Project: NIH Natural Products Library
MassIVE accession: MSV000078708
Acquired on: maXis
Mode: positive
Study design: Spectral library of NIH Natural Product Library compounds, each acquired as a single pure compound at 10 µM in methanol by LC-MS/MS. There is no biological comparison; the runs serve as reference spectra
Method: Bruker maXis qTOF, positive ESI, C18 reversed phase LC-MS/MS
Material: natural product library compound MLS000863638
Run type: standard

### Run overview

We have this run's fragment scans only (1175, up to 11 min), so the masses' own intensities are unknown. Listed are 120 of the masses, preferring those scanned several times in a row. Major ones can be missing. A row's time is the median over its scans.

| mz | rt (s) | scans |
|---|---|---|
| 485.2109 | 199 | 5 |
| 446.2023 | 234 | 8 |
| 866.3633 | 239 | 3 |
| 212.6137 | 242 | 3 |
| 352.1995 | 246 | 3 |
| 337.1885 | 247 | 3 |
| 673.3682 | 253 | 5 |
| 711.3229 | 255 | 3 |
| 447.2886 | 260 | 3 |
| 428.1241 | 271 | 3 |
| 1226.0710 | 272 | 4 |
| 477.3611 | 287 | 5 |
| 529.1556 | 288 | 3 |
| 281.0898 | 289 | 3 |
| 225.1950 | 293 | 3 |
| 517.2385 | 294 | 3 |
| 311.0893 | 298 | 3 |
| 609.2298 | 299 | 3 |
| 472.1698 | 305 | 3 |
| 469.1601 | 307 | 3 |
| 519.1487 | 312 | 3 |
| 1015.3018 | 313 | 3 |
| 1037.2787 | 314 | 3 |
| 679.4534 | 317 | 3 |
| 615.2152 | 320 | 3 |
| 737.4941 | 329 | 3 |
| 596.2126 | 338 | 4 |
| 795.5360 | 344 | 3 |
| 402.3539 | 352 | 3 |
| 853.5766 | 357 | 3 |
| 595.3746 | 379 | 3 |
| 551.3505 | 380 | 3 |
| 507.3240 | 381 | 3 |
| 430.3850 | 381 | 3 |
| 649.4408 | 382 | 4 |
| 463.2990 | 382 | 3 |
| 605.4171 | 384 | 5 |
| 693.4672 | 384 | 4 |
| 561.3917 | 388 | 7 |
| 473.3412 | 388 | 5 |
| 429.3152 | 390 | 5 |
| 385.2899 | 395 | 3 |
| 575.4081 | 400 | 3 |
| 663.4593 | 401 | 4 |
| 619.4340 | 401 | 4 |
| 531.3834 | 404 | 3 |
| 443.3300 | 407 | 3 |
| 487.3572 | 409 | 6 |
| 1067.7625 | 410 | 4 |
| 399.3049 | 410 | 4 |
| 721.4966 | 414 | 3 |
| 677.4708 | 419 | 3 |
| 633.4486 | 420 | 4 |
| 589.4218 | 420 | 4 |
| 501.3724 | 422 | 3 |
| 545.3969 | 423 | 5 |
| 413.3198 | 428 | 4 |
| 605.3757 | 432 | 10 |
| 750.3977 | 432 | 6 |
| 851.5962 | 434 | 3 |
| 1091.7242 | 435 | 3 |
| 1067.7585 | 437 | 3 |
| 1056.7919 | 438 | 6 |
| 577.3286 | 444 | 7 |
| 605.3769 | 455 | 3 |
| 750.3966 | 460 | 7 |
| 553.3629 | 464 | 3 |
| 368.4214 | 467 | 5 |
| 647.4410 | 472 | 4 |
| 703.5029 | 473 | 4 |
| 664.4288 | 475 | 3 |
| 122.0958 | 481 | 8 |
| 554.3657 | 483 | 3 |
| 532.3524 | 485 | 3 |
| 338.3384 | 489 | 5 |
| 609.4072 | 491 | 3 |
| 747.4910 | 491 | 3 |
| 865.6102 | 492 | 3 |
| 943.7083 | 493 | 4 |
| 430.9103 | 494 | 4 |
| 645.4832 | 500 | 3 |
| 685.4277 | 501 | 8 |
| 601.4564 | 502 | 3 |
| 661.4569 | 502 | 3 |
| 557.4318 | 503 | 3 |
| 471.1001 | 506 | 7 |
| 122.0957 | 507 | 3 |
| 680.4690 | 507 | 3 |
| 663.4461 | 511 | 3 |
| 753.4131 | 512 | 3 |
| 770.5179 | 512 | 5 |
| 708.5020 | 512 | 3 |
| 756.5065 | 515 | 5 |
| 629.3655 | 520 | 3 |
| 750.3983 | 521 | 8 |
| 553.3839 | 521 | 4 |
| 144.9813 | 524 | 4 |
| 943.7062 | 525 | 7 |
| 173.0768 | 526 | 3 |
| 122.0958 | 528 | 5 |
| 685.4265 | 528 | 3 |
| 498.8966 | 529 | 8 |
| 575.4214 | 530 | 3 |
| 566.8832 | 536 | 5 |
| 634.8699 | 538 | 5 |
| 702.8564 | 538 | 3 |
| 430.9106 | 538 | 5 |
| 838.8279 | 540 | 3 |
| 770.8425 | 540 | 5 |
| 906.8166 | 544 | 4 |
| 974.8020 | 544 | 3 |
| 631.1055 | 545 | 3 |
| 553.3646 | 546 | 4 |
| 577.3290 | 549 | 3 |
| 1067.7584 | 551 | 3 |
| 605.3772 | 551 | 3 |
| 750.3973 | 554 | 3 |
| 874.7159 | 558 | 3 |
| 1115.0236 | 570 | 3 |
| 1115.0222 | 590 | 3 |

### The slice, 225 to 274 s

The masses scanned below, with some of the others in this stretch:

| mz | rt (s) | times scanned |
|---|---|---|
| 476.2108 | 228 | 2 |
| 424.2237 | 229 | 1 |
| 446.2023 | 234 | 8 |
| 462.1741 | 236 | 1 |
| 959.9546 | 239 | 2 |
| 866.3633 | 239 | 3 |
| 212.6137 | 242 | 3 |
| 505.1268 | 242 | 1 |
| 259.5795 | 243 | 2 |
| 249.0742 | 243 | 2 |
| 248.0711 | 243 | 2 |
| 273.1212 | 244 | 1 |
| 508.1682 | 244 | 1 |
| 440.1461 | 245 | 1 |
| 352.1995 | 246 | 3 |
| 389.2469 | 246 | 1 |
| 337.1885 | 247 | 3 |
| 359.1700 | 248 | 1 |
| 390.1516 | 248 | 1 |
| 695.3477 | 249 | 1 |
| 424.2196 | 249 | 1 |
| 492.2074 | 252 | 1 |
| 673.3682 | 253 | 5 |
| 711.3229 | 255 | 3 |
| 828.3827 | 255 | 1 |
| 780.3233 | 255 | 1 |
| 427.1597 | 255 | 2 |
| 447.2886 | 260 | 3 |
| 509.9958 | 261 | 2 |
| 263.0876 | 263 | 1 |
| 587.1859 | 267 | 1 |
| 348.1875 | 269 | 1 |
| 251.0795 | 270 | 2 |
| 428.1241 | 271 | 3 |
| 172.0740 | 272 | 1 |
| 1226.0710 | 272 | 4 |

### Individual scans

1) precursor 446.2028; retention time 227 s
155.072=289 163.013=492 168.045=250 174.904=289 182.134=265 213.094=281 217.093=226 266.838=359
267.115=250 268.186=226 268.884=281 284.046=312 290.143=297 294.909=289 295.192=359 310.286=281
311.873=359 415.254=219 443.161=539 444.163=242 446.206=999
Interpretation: Best ion formula, uncertain: C24H29N3NaO4+. This ion alone may not settle the call.

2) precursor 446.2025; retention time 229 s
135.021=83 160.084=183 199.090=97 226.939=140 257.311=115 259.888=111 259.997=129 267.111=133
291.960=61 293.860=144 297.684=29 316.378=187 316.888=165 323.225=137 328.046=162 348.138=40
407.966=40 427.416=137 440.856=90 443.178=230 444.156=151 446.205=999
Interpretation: Best ion formula, uncertain: C24H29N3NaO4+. This ion alone may not settle the call.

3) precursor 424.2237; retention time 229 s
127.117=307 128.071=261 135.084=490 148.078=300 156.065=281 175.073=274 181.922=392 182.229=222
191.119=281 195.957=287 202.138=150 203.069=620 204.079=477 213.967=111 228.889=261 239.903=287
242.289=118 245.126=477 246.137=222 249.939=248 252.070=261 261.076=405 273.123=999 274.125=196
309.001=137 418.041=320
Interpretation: Likely COc1ccccc1CCNC(=O)CCC(=O)N1CC2CC(C1)c1cccc(=O)n1C2 or a close isomer (C24H29N3O4, [M+H]+).

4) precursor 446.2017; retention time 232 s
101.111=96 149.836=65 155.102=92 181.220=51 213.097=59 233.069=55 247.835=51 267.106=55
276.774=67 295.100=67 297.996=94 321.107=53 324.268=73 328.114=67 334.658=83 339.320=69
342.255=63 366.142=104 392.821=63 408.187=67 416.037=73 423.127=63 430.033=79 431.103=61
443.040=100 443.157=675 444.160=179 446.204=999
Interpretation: Elutes with scan 3, and the two masses fit one molecule, C24H29N3O4, as [M+H]+ there and [M+Na]+ here. So this ion is probably C24H29N3NaO4+.

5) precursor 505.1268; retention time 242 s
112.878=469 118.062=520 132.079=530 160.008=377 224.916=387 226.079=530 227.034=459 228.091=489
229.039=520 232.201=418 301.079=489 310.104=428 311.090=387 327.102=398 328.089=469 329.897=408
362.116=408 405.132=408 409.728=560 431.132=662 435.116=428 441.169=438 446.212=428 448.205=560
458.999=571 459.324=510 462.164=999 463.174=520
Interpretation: Precursor loses C2H2O3 to 431.132.

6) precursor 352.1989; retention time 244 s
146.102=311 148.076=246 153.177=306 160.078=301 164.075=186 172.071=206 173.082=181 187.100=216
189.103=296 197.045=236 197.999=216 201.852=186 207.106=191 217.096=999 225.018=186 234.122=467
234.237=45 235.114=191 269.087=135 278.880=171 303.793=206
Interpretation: [M+H]+ of C21H25N3O2; a weak lead is CC(C)c1ccc(NC(=O)N2CC3CC(C2)c2cccc(=O)n2C3)cc1 or something close to it.
Chance of each structure for C21H25N3O2 [M+H]+: CC(C)c1ccc(NC(=O)N2CC3CC(C2)c2cccc(=O)n2C3)cc1 0.36; other 0.64
Peak assignments: 148.076 C9H10NO+; 160.078 C10H10NO+ loss of C11H16N2O; 189.103 C11H13N2O+ loss of C10H13NO; 217.096 C12H13N2O2+ loss of C9H13N; 234.122 C12H16N3O2+ loss of C9H10; 235.114 C17H15O+ loss of C4H11N3O

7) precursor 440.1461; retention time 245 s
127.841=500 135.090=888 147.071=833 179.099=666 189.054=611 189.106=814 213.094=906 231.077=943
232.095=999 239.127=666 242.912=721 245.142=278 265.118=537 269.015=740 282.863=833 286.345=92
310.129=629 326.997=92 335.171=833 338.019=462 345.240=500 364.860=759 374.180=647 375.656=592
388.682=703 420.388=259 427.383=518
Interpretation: Composition C25H23NNaO5+; not identified further. This ion alone may not settle the call. Some main peaks are unassigned, so the spectrum may be mixed.

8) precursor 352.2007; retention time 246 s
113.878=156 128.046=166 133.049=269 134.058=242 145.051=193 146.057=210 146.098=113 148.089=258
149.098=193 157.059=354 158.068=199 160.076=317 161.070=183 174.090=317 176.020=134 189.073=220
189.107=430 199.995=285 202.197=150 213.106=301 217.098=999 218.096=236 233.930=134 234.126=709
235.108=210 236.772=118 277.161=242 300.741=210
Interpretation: Likely CC(C)c1ccc(NC(=O)N2CC3CC(C2)c2cccc(=O)n2C3)cc1 or a close isomer (C21H25N3O2, [M+H]+). Some main peaks are unassigned, so the spectrum may be mixed.

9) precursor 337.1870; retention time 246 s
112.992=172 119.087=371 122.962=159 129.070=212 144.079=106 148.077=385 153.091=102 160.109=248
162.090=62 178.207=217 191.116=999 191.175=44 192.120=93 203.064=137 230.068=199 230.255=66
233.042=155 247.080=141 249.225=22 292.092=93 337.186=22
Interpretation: Best ion formula, uncertain: C21H25N2O2+. Some main peaks are unassigned, so the spectrum may be mixed.

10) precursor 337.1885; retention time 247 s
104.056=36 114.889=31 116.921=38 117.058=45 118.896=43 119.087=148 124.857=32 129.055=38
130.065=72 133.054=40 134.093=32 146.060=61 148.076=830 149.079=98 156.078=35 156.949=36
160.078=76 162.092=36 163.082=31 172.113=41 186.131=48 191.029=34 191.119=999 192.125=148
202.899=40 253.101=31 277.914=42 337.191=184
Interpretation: C21H24N2O2, [M+H]+, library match (level 2). SMILES CCC(C(=O)N1CC2CC(C1)c1cccc(=O)n1C2)c1ccccc1 A positional isomer or stereoisomer could give the same spectrum. Class: Alkaloids and derivatives > Lupin alkaloids.
Peak assignments: 119.087 C9H11+ (*C(CC)c1ccccc1); 130.065 C9H8N+; 146.060 C9H8NO+ loss of C12H17NO; 148.076 C9H10NO+ loss of C12H15NO; 160.078 C10H10NO+ loss of C11H15NO; 162.092 C10H12NO+ loss of C11H13NO; 172.113 C12H14N+ loss of C9H11NO2; 191.119 C11H15N2O+ (*N1CC2CC(C1)c1cccc(=O)n1C2); 337.191 precursor

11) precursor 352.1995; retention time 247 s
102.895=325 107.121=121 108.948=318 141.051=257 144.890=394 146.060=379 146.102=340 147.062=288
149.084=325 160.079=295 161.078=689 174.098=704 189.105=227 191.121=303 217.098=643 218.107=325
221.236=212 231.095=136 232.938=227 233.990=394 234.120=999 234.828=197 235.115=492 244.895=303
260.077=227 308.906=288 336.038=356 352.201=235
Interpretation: Best ion formula, uncertain: C21H26N3O2+. Some main peaks are unassigned, so the spectrum may be mixed.

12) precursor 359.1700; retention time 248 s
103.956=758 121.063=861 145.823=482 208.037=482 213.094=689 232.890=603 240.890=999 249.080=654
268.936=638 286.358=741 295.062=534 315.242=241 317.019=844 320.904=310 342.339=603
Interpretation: Elutes with scan 10, and the two masses fit one molecule, C21H24N2O2, as [M+H]+ there and [M+Na]+ here. So this ion is probably C21H24N2NaO2+.

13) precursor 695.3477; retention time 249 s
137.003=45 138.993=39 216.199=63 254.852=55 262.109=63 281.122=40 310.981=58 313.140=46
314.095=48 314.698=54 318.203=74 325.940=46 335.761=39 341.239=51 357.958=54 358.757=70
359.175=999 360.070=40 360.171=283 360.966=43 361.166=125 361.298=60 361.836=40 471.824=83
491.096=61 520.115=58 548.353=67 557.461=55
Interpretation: Elutes with scan 10, and together they fit one molecule, C21H24N2O2, as [M+H]+ there and [2M+Na]+ here. [2M+Na]+ of C21H24N2O2, probably CCC(C(=O)N1CC2CC(C1)c1cccc(=O)n1C2)c1ccccc1. This ion alone may not settle the call.
Peak assignments: 262.109 C14H16NO4+; 281.122 C10H18N4NaO4+; 318.203 C17H29NNaO3+; 341.239 C16H34N2NaO4+

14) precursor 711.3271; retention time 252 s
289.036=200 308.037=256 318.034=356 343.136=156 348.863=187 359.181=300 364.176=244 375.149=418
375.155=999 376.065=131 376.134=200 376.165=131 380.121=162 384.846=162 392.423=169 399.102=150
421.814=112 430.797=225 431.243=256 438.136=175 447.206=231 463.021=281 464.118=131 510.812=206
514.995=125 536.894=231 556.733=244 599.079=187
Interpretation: Unknown.

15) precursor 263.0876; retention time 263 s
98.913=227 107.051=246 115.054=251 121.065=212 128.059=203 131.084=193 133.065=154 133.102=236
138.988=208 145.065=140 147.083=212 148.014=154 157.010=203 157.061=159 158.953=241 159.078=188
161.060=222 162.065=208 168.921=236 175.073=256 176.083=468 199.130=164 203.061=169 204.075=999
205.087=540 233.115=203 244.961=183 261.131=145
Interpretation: Best ion formula, uncertain: C14H15O5+. A better scan would help confirm this. Some main peaks are unassigned, so the spectrum may be mixed.

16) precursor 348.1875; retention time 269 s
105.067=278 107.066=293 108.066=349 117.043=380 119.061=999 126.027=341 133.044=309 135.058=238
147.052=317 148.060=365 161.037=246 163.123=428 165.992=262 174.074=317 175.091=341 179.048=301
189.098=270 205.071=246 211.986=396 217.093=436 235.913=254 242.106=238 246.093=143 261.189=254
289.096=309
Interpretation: Best ion formula, uncertain: C18H26N3O4+. A better scan would help confirm this. Some main peaks are unassigned, so the spectrum may be mixed.

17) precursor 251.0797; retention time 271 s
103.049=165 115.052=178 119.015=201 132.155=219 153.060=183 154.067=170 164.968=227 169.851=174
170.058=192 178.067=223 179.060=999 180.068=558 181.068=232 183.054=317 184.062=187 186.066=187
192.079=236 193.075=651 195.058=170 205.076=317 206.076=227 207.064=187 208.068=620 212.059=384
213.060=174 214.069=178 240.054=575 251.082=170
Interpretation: Best ion formula, uncertain: C15H11N2O2+.

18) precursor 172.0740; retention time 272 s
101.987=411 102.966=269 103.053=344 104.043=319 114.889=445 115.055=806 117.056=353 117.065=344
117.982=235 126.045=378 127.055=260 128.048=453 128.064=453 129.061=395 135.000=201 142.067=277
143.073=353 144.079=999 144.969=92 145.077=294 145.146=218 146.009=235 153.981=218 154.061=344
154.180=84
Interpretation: Best ion formula, uncertain: C11H10NO+.

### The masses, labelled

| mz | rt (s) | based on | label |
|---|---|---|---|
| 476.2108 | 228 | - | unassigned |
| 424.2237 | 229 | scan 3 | likely COc1ccccc1CCNC(=O)CCC(=O)N1CC2CC(C1)c1cccc(=O)n1C2 or an isomer, C24H29N3O4 [M+H]+ |
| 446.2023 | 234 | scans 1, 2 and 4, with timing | probably [M+Na]+ of the molecule that gives 424.2237 (C24H29N3O4) |
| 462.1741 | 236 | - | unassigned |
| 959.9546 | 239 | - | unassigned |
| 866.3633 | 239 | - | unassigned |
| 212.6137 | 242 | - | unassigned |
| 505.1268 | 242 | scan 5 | unassigned |
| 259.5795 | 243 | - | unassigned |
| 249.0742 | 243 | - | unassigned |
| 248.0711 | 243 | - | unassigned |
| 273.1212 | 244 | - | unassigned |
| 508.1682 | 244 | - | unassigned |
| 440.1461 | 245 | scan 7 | probably C25H23NNaO5+ (the spectrum may be mixed) |
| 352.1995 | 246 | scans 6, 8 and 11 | likely CC(C)c1ccc(NC(=O)N2CC3CC(C2)c2cccc(=O)n2C3)cc1 or an isomer, C21H25N3O2 [M+H]+ (the spectrum may be mixed) |
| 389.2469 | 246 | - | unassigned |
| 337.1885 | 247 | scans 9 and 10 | putatively CCC(C(=O)N1CC2CC(C1)c1cccc(=O)n1C2)c1ccccc1, C21H24N2O2 [M+H]+ |
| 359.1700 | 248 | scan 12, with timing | probably [M+Na]+ of the molecule that gives 337.1885 (putatively CCC(C(=O)N1CC2CC(C1)c1cccc(=O)n1C2)c1ccccc1) |
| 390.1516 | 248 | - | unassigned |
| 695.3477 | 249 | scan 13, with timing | probably [2M+Na]+ of the molecule that gives 337.1885 (putatively CCC(C(=O)N1CC2CC(C1)c1cccc(=O)n1C2)c1ccccc1) |
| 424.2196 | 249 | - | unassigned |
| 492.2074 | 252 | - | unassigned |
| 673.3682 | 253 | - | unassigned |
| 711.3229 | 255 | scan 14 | unassigned |
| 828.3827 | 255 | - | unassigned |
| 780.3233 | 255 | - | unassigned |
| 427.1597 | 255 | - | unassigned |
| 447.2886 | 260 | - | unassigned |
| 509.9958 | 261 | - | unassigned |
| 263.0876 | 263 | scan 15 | tentatively C14H15O5+ (the spectrum may be mixed) |
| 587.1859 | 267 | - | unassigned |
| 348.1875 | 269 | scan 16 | tentatively C18H26N3O4+ (the spectrum may be mixed) |
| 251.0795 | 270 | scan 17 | tentatively C15H11N2O2+ |
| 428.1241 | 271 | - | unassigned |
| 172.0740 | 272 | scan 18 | tentatively C11H10NO+ |
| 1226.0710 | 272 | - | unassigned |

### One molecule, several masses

- At 229 s, 2 masses probably come from one molecule, likely COc1ccccc1CCNC(=O)CCC(=O)N1CC2CC(C1)c1cccc(=O)n1C2 or an isomer (C24H29N3O4): 424.2237 [M+H]+ and 446.2023 [M+Na]+.
- At 247 s, 3 masses probably come from one molecule, putatively CCC(C(=O)N1CC2CC(C1)c1cccc(=O)n1C2)c1ccccc1 (C21H24N2O2): 337.1885 [M+H]+, 359.1700 [M+Na]+ and 695.3477 [2M+Na]+.